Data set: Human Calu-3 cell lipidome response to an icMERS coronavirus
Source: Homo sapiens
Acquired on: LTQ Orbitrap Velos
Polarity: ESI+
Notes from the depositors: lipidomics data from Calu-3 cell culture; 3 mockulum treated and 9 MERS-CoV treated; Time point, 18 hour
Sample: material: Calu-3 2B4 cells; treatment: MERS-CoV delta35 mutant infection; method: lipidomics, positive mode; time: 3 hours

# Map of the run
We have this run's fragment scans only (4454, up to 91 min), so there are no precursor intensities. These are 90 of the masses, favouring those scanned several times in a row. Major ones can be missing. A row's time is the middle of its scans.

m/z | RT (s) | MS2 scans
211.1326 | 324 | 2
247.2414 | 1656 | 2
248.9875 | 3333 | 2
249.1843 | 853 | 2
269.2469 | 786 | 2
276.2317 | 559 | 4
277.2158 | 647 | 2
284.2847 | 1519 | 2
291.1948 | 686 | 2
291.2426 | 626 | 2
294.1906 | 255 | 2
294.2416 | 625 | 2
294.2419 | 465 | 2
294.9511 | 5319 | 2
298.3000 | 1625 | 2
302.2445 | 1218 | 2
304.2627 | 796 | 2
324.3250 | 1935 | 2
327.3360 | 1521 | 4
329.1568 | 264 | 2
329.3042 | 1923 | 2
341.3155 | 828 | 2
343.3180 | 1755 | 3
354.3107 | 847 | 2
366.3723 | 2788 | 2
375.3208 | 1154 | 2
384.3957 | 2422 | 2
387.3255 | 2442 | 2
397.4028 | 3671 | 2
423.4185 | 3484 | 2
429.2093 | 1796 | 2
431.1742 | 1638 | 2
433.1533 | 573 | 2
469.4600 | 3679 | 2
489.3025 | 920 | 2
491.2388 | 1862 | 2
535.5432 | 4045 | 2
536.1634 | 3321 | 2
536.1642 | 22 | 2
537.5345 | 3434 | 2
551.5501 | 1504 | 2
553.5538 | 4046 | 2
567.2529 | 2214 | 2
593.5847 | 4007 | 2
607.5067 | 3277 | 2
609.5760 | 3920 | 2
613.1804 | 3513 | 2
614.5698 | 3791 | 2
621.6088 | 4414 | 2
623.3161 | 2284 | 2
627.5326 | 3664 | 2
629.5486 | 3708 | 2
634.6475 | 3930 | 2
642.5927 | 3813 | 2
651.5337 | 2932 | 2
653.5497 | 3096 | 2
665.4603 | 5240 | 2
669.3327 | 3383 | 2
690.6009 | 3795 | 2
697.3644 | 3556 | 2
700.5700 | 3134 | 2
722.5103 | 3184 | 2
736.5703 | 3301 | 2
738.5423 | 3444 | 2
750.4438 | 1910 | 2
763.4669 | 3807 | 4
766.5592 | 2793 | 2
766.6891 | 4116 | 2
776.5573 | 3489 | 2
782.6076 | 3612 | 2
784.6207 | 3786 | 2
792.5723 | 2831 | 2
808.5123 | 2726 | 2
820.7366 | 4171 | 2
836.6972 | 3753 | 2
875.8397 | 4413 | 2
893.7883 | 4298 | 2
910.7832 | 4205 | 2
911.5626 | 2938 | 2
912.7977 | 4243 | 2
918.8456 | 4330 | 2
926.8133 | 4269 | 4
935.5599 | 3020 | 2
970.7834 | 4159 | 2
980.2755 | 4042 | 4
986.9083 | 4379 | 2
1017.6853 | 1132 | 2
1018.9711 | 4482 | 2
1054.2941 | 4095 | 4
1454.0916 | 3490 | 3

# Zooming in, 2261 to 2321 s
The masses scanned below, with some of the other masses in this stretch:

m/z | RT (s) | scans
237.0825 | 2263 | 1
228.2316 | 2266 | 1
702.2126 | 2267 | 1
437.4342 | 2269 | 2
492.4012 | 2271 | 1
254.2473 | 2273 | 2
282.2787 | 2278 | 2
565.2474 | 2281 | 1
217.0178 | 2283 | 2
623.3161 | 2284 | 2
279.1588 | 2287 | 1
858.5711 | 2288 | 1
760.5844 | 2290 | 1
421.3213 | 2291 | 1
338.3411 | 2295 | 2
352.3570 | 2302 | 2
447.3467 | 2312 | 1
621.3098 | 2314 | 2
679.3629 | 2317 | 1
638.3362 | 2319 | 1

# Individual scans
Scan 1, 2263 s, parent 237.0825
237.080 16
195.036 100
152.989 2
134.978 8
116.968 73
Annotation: Reads as inorganic or metal-containing ion. Estimated probability 0.93.

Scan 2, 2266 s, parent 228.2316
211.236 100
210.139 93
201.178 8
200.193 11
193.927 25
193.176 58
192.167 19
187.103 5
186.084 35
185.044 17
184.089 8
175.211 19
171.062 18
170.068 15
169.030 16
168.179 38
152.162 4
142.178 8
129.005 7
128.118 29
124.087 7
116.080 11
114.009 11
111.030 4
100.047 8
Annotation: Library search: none. No confident formula.

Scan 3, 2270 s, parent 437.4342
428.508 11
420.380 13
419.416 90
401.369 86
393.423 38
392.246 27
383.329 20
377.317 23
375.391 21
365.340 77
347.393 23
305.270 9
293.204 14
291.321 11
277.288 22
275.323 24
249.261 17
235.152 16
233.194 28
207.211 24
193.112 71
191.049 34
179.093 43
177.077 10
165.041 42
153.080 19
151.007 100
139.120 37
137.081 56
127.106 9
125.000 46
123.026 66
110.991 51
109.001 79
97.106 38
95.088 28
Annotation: Composition C29H57O2+; not identified further. A better scan would help confirm this. Much of the strong signal is not assigned to this ion.

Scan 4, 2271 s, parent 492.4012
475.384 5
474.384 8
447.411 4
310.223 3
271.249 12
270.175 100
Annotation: Best ion formula, uncertain: C28H55NNaO4+. Another ion of the same compound would help confirm this.

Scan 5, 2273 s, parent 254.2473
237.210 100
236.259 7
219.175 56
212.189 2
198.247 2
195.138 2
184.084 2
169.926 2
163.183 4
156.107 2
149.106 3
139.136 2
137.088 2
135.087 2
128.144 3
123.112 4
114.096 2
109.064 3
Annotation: Composition C16H32NO+; not identified further. A better scan would help confirm this.

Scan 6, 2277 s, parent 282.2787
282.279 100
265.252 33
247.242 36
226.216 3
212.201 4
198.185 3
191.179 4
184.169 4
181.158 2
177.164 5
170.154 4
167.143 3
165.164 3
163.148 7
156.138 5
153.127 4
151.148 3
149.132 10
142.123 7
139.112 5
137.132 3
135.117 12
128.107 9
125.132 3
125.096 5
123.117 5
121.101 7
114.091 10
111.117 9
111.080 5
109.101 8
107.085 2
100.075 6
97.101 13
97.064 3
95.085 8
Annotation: A weak lead: FA 18:1 amide, C18H35NO, [M+H]+. Estimated probability 0.61.
Peak formulas, by exact mass:
282.279 C18H36NO+ precursor
265.252 C18H33O+ (NH3 lost)
247.242 C18H31+ (H2O + NH3 lost)
226.216 C14H28NO+ (C4H8 lost)
212.201 C13H26NO+ (C5H10 lost)
198.185 C12H24NO+ (C6H12 lost)
184.169 C11H22NO+ (C7H14 lost)
181.158 C12H21O+
170.154 C10H20NO+
167.143 C11H19O+
165.164 C12H21+
156.138 C9H18NO+
153.127 C10H17O+
151.148 C11H19+
149.132 C11H17+
142.123 C8H16NO+
139.112 C9H15O+
137.132 C10H17+
135.117 C10H15+
128.107 C7H14NO+
125.132 C9H17+
125.096 C8H13O+
123.117 C9H15+
121.101 C9H13+
114.091 C6H12NO+
111.117 C8H15+
111.080 C7H11O+
109.101 C8H13+
107.085 C8H11+
100.075 C5H10NO+
97.101 C7H13+
97.064 C6H9O+
95.085 C7H11+

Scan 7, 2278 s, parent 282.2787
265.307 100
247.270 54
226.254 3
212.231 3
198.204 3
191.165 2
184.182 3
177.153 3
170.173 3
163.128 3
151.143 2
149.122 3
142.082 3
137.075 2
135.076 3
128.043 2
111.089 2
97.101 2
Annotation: Best ion formula, uncertain: C18H36NO+. Much of the strong signal is not assigned to this ion.

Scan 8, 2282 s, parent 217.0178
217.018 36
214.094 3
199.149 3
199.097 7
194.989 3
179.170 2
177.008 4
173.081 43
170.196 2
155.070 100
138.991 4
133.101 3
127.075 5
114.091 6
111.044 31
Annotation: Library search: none. No confident formula. Low-mass fragments fit 111.044 C6H7O2+.

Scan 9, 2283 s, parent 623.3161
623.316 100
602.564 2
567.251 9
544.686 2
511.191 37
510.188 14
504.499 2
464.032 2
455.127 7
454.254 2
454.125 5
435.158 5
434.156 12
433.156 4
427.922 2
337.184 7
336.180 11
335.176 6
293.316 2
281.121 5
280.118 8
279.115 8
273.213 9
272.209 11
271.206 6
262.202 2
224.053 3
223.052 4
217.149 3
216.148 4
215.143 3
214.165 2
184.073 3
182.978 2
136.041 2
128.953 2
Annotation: Best ion formula, uncertain: C33H51O7P2+. The selected precursor is its M+2 isotope peak.

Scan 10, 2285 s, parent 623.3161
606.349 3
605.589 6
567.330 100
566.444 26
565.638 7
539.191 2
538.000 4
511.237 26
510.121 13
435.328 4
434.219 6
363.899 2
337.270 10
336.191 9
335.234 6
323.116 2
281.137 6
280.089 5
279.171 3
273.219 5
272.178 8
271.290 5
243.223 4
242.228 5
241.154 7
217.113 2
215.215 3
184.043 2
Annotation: Best ion formula, uncertain: C33H51O7P2+. The selected precursor is its M+2 isotope peak.

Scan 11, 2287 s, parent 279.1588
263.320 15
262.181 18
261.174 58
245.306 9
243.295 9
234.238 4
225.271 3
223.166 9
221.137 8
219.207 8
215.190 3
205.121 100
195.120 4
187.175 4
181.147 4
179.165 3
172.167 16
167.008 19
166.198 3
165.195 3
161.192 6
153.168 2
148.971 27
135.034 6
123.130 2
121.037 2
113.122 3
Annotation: Best ion formula, uncertain: C16H23O4+.

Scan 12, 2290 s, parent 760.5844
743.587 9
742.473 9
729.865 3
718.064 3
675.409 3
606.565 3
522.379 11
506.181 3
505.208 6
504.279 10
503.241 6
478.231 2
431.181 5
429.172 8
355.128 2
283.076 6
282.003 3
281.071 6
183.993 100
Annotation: Best ion formula, uncertain: C42H83NO8P+. A better scan would help confirm this.

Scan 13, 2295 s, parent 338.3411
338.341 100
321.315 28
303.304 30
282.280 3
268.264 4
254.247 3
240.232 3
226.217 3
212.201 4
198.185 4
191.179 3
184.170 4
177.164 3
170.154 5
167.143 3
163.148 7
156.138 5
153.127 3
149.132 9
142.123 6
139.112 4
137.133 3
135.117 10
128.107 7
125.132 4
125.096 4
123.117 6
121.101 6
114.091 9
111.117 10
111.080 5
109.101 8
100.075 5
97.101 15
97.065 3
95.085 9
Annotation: [M+H]+ of FA 22:1 amide, C22H43NO; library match, given at the level the spectrum supports.
Peak formulas, by exact mass:
338.341 C22H44NO+ precursor
321.315 C22H41O+ (NH3 lost)
303.304 C22H39+ (H2O + NH3 lost)
282.280 C18H36NO+ (C4H8 lost)
268.264 C17H34NO+ (C5H10 lost)
254.247 C16H32NO+ (C6H12 lost)
240.232 C15H30NO+ (C7H14 lost)
226.217 C14H28NO+
212.201 C13H26NO+
198.185 C12H24NO+
184.170 C11H22NO+
177.164 C13H21+
170.154 C10H20NO+
167.143 C11H19O+
163.148 C12H19+
156.138 C9H18NO+
153.127 C10H17O+
149.132 C11H17+
142.123 C8H16NO+
139.112 C9H15O+
137.133 C10H17+
135.117 C10H15+
128.107 C7H14NO+
125.132 C9H17+
123.117 C9H15+
121.101 C9H13+
114.091 C6H12NO+
111.117 C8H15+
109.101 C8H13+
97.101 C7H13+

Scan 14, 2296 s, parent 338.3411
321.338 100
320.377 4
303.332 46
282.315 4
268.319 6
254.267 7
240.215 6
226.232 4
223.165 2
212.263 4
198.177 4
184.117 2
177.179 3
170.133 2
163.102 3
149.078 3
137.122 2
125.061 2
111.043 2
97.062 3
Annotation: Best ion formula, uncertain: C22H44NO+. Estimated probability 0.55.
Peak formulas, by exact mass:
282.315 C19H40N+ (C3H4O lost)

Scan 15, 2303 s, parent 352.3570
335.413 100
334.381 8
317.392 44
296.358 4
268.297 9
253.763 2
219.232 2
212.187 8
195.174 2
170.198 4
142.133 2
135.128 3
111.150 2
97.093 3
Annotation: Composition C23H46NO+; not identified further. A better scan would help confirm this. Much of the strong signal is not assigned to this ion.

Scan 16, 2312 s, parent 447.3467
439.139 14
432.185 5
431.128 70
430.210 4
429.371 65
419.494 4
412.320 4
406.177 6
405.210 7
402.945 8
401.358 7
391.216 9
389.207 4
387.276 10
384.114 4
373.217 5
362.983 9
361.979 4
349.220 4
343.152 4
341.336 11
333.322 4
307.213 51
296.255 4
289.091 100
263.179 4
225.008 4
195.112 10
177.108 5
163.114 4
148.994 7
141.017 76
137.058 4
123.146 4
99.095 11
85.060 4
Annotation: Best ion formula, uncertain: C28H47O4+. A better scan would help confirm this. Much of the strong signal is not assigned to this ion.

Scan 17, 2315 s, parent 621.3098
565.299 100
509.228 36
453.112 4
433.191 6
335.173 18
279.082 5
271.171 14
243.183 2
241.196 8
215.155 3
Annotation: Composition C33H51O7P2+; not identified further. A better scan would help confirm this. Much of the strong signal is not assigned to this ion.

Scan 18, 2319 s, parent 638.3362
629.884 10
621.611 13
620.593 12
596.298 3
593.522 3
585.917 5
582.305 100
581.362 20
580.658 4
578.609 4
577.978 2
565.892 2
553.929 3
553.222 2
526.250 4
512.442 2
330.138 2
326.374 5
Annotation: Best ion formula, uncertain: C33H54NO7P2+. Another ion of the same compound would help confirm this. Much of the strong signal is not assigned to this ion.

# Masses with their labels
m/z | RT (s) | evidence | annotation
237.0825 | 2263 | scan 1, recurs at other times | probably an inorganic or metal-containing ion (perhaps background, or a peak's tail)
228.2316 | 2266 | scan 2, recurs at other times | no label (perhaps background, or a peak's tail)
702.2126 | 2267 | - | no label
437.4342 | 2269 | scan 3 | probably C29H57O2+ (the spectrum may be mixed)
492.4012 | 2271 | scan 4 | tentatively C28H55NNaO4+
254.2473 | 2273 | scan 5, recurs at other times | probably C16H32NO+ (perhaps background, or a peak's tail)
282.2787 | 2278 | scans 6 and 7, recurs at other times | tentatively FA 18:1 amide, C18H35NO [M+H]+, usually a lab contaminant (perhaps background, or a peak's tail)
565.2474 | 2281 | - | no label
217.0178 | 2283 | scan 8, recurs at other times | no label (perhaps background, or a peak's tail)
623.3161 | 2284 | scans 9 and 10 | perhaps an isotope peak of C33H51O7P2+
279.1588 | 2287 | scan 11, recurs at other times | tentatively C16H23O4+ (perhaps background, or a peak's tail)
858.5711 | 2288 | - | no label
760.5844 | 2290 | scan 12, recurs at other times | tentatively C42H83NO8P+ (perhaps background, or a peak's tail)
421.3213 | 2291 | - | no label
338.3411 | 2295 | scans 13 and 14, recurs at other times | putatively FA 22:1 amide, C22H43NO [M+H]+, usually a lab contaminant (perhaps background, or a peak's tail)
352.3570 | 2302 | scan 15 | probably C23H46NO+ (the spectrum may be mixed)
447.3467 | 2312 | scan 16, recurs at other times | tentatively C28H47O4+ (the spectrum may be mixed) (perhaps background, or a peak's tail)
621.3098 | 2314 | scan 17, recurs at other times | probably C33H51O7P2+ (the spectrum may be mixed) (perhaps background, or a peak's tail)
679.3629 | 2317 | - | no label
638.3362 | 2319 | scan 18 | tentatively C33H54NO7P2+ (the spectrum may be mixed)